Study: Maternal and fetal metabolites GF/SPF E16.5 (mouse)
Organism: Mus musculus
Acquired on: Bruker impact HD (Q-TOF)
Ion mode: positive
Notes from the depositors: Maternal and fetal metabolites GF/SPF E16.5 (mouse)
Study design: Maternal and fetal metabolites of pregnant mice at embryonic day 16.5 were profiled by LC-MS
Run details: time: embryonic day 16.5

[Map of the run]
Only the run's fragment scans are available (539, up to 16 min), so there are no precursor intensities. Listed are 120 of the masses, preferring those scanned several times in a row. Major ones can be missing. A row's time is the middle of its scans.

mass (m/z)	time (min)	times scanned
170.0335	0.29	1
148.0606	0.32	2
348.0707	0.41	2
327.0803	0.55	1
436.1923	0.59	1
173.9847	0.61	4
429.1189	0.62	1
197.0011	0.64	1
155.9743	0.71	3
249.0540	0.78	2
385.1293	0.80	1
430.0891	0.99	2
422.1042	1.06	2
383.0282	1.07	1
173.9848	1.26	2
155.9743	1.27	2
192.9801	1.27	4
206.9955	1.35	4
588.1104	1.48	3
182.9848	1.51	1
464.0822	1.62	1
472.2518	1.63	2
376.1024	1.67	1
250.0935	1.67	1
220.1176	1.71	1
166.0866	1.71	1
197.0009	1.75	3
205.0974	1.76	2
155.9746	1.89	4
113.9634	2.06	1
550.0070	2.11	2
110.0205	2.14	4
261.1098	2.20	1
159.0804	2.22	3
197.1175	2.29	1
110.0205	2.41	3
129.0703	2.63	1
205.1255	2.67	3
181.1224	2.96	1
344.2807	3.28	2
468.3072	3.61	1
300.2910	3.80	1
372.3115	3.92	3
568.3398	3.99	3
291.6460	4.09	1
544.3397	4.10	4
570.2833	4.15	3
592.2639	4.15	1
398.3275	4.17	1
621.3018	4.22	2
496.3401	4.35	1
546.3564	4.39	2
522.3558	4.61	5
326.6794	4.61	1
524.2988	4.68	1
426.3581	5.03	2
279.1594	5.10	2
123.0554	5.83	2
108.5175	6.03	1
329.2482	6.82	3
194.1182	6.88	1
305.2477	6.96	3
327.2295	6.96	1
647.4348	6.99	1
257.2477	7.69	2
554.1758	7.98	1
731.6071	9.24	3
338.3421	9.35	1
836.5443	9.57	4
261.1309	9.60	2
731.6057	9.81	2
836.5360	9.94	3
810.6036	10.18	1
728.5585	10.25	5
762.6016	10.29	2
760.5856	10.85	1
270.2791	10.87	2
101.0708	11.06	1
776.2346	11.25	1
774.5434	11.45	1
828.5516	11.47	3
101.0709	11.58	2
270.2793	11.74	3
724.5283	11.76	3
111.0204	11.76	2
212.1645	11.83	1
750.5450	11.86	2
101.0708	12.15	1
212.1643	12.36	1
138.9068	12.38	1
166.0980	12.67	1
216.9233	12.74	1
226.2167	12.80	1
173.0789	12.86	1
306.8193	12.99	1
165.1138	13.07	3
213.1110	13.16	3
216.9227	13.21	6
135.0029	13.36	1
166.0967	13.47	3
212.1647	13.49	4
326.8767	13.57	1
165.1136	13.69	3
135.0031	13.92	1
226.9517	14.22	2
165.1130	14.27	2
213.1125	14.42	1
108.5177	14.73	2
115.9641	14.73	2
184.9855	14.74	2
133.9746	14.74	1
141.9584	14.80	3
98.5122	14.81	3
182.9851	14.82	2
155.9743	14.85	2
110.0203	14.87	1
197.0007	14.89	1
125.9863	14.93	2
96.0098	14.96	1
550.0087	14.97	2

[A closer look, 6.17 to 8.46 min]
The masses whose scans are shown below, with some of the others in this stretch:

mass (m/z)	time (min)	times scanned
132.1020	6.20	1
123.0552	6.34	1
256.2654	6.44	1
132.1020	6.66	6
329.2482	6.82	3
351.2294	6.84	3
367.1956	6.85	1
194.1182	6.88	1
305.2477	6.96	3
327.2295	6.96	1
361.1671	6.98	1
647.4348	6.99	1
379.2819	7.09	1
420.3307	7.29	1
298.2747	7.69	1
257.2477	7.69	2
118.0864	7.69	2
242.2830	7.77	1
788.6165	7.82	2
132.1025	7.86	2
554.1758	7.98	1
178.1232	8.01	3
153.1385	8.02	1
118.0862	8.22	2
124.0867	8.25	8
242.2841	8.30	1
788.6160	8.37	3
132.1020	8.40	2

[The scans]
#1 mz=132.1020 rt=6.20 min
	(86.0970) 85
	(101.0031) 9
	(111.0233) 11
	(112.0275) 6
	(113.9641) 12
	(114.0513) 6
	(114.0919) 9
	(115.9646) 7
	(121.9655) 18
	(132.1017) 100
[M+H]+ of C6H13NO2; a weak lead is Leucine, CC(C)CC(N)C(=O)O or something close to it. This scan alone may not settle the call. Confidence 0.59.
Assigned peaks: 86.0970 C5H12N+ (CH2O2 lost); 114.0919 C6H12NO+ (H2O lost); 132.1017 C6H14NO2+ precursor

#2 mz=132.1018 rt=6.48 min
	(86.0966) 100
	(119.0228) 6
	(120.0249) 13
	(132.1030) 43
Likely formula C6H13NO2 ([M+H]+, ion C6H14NO2+). Confidence 0.97.
Assigned peaks: 86.0966 C5H12N+ (CH2O2 lost); 132.1030 C6H14NO2+ precursor

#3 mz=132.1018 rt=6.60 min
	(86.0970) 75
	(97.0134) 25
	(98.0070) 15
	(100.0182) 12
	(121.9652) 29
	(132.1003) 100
Likely formula C6H13NO2 ([M+H]+, ion C6H14NO2+).

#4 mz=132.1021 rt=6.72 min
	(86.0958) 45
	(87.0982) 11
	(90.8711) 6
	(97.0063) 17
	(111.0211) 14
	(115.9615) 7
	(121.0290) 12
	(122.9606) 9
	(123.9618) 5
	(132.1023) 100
Ion formula C6H14NO2+; adduct and structure open. This scan alone may not settle the call.

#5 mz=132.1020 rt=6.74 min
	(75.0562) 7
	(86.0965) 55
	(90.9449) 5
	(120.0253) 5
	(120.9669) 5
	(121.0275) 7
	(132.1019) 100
Likely formula C6H13NO2 ([M+H]+, ion C6H14NO2+). Confidence 0.99.
Possible structures for C6H13NO2 [M+H]+ (probability): Isoleucine, CCC(C)C(N)C(=O)O (0.19); Leucine, CC(C)CC(N)C(=O)O (0.05); not listed (0.76)
Assigned peaks: 86.0965 C5H12N+ (CH2O2 lost); 132.1019 C6H14NO2+ precursor

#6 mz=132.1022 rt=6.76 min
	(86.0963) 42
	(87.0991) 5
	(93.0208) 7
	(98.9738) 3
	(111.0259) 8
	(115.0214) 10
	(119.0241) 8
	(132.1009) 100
Likely formula C6H13NO2 ([M+H]+, ion C6H14NO2+). Confidence 0.97.
Possible structures for C6H13NO2 [M+H]+ (probability): Leucine, CC(C)CC(N)C(=O)O (0.35); Isoleucine, CCC(C)C(N)C(=O)O (0.04); not listed (0.61)
Assigned peaks: 86.0963 C5H12N+ (CH2O2 lost); 132.1009 C6H14NO2+ precursor

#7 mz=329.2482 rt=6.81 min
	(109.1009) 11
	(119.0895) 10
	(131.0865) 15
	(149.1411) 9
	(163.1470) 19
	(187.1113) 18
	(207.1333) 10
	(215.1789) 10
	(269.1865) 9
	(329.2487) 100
Best ion formula, uncertain: C22H33O2+.

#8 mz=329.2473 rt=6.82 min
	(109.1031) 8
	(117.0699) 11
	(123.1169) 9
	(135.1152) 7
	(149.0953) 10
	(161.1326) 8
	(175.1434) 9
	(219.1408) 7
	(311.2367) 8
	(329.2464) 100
Ion formula C22H33O2+; adduct and structure open.

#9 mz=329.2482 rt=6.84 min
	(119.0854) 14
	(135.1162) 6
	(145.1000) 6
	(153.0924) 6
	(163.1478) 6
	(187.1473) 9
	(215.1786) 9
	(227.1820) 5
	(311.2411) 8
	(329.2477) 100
Ion formula C22H33O2+; adduct and structure open.

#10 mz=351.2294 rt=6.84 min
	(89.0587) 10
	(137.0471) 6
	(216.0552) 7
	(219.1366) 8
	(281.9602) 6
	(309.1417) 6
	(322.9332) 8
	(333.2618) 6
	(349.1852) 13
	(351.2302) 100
Ion formula C22H32NaO2+; adduct and structure open. This ion alone may not settle the call.

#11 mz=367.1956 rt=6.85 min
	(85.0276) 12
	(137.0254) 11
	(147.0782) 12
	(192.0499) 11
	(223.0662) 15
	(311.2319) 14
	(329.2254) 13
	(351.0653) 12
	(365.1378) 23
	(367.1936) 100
Fragments with one fitting formula: 85.0276 C4H5O2+.

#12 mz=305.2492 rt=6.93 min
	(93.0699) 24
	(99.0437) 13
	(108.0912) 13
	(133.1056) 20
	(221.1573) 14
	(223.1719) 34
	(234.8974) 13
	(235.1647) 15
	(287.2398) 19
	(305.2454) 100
Ion formula C20H33O2+; adduct and structure open. This scan alone may not settle the call.

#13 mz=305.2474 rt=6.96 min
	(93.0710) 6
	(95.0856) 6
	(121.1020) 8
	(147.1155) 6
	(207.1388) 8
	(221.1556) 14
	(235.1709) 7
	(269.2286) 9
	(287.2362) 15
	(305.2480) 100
Ion formula C20H33O2+; adduct and structure open.

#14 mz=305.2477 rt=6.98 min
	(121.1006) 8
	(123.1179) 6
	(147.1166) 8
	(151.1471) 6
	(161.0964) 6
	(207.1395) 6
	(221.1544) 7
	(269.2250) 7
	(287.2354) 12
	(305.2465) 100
Ion formula C20H33O2+; adduct and structure open. Confidence 1.00.
Assigned peaks: 121.1006 C9H13+ (C11H20O2 lost); 147.1166 C11H15+ (C9H18O2 lost); 151.1471 C11H19+ (C9H14O2 lost); 161.0964 C11H13O+ (C9H20O lost); 221.1544 C14H21O2+ (C6H12 lost); 269.2250 C20H29+ (2 H2O lost); 287.2354 C20H31O+ (H2O lost); 305.2465 C20H33O2+ precursor

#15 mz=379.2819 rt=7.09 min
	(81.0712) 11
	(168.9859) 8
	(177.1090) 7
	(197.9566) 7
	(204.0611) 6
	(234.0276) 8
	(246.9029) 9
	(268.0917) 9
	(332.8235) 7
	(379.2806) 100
Ion formula C21H40NaO4+; adduct and structure open. This ion alone may not settle the call.

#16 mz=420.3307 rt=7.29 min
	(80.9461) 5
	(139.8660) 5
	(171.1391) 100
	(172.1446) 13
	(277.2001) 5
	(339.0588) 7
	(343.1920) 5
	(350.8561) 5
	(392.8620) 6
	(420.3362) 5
Ion formula C22H46NO6+; adduct and structure open. This scan alone may not settle the call.

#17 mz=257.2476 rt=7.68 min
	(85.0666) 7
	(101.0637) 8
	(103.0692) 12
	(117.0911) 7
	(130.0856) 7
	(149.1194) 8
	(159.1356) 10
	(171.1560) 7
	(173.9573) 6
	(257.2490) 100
Unassigned.

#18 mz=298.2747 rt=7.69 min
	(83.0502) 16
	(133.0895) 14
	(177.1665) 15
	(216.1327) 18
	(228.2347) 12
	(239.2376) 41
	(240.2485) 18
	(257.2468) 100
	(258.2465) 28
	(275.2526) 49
Ion formula C18H36NO2+; adduct and structure open.

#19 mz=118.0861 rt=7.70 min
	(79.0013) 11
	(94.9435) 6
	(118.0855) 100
Best ion formula, uncertain: C5H12NO2+. This scan alone may not settle the call.

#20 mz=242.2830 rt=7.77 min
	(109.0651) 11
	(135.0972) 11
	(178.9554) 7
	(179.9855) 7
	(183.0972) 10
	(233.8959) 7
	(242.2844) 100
Best ion formula, uncertain: C16H36N+.

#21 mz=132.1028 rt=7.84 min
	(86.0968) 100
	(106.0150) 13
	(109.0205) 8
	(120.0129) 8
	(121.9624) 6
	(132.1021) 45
Best ion formula, uncertain: C6H14NO2+. This scan alone may not settle the call. Confidence 0.65.
Possible structures for C6H13NO2 [M+H]+ (probability): Leucine, CC(C)CC(N)C(=O)O (0.33); Isoleucine, CCC(C)C(N)C(=O)O (0.05); not listed (0.62)
Assigned peaks: 86.0968 C5H12N+ (CH2O2 lost); 132.1021 C6H14NO2+ precursor

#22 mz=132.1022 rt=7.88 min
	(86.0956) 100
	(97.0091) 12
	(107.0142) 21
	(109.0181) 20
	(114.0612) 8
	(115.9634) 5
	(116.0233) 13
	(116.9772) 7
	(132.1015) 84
[M+H]+ of C6H13NO2; a weak lead is Leucine, CC(C)CC(N)C(=O)O or something close to it. This scan alone may not settle the call. Confidence 0.56.
Assigned peaks: 86.0956 C5H12N+ (CH2O2 lost); 132.1015 C6H14NO2+ precursor

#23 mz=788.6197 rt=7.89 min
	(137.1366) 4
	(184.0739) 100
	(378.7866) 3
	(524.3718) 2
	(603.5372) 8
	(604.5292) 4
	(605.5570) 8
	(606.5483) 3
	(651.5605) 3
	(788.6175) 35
Level 3: PC 36:1 | C44H86NO8P | [M+H]+.
Assigned peaks: 605.5570 C36H78O4P+ (C8H9NO4 lost); 788.6175 C44H87NO8P+ precursor

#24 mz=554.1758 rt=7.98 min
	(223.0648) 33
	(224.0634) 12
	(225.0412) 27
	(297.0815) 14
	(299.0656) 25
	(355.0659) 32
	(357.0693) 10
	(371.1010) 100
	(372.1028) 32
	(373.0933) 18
Reads as siloxane background ion. Confidence 0.95.

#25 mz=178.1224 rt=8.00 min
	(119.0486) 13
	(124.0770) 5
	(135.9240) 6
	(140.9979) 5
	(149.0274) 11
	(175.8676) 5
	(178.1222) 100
Best ion formula, uncertain: C11H16NO+.

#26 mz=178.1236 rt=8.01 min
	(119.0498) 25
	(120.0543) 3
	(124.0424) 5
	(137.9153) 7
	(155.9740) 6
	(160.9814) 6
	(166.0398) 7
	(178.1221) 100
Best ion formula, uncertain: C11H16NO+. This scan alone may not settle the call.

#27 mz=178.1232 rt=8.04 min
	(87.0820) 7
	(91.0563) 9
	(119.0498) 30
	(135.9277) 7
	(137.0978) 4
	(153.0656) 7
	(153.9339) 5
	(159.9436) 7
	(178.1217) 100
Best ion formula, uncertain: C11H16NO+. This scan alone may not settle the call.

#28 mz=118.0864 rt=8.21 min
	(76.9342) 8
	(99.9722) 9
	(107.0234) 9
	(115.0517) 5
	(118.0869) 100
Ion formula C5H12NO2+; adduct and structure open.

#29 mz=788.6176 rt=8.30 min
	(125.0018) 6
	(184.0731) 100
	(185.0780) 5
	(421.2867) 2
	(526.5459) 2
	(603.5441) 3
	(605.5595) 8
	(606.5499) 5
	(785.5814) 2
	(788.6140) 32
Lipid: PC 36:1 (C44H86NO8P, [M+H]+). Sum composition; the individual chains are not resolved.
Assigned peaks: 184.0731 C5H15NO4P+; 788.6140 C44H87NO8P+ precursor

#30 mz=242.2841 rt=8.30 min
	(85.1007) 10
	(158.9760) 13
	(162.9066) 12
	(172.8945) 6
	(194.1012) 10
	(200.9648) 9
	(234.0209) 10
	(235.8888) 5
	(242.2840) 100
Ion formula C16H36N+; adduct and structure open.

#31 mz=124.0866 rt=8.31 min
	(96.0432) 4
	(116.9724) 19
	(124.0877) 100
Best ion formula, uncertain: C6H10N3+. This scan alone may not settle the call.

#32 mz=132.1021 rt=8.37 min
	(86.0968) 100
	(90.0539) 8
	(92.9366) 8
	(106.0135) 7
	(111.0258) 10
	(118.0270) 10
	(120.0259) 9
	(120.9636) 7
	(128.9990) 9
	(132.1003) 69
Likely formula C6H13NO2 ([M+H]+, ion C6H14NO2+). This scan alone may not settle the call. Confidence 0.92.
Possible structures for C6H13NO2 [M+H]+ (probability): Leucine, CC(C)CC(N)C(=O)O (0.16); Isoleucine, CCC(C)C(N)C(=O)O (0.03); not listed (0.81)
Assigned peaks: 86.0968 C5H12N+ (CH2O2 lost); 90.0539 C3H8NO2+ (C3H6 lost); 132.1003 C6H14NO2+ precursor

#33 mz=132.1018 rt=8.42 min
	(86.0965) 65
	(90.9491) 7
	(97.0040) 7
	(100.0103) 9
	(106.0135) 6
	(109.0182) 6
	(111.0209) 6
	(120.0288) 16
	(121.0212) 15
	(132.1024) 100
Likely formula C6H13NO2 ([M+H]+, ion C6H14NO2+). Confidence 0.93.
Possible structures for C6H13NO2 [M+H]+ (probability): Leucine, CC(C)CC(N)C(=O)O (0.08); Isoleucine, CCC(C)C(N)C(=O)O (0.04); not listed (0.88)
Assigned peaks: 86.0965 C5H12N+ (CH2O2 lost); 132.1024 C6H14NO2+ precursor

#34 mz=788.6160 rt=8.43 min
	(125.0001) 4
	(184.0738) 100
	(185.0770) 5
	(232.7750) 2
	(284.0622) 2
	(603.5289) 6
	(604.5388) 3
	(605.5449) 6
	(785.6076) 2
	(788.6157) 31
PC 36:1, C44H86NO8P, [M+H]+; phosphatidylcholine by its class-specific fragments. Sum composition; the individual chains are not resolved.
Assigned peaks: 603.5289 C39H71O4+; 605.5449 C39H73O4+ (C5H14NO4P lost); 788.6157 C44H87NO8P+ precursor

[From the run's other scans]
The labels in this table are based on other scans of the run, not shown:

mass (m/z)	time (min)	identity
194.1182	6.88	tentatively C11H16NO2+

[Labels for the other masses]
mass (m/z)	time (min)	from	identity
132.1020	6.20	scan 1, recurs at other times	tentatively Leucine or an isomer, C6H13NO2 [M+H]+ (perhaps background, or a peak's tail)
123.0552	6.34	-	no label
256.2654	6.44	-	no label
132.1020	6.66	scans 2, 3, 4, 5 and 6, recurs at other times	probably C6H13NO2 [M+H]+ (perhaps background, or a peak's tail)
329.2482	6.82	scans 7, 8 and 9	tentatively C22H33O2+
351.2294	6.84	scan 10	probably C22H32NaO2+
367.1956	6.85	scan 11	no label
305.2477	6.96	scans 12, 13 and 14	probably C20H33O2+
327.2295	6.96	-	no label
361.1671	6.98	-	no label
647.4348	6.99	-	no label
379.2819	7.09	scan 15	probably C21H40NaO4+
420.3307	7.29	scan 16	probably C22H46NO6+
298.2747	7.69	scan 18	probably C18H36NO2+
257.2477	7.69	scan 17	no label
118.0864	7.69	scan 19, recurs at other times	tentatively C5H12NO2+ (perhaps background, or a peak's tail)
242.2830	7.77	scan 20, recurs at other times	tentatively C16H36N+ (perhaps background, or a peak's tail)
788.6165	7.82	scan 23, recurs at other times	PC 36:1, C44H86NO8P [M+H]+ (perhaps background, or a peak's tail)
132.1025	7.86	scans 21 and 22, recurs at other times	tentatively Leucine or an isomer, C6H13NO2 [M+H]+ (perhaps background, or a peak's tail)
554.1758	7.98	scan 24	probably a siloxane background ion
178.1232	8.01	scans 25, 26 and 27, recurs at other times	tentatively C11H16NO+ (perhaps background, or a peak's tail)
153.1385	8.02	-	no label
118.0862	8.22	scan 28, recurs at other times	probably C5H12NO2+ (perhaps background, or a peak's tail)
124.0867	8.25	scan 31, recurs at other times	tentatively C6H10N3+ (perhaps background, or a peak's tail)
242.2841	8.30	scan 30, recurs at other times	probably C16H36N+ (perhaps background, or a peak's tail)
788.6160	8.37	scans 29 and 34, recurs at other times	PC 36:1, C44H86NO8P [M+H]+ (perhaps background, or a peak's tail)
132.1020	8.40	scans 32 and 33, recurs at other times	probably C6H13NO2 [M+H]+ (perhaps background, or a peak's tail)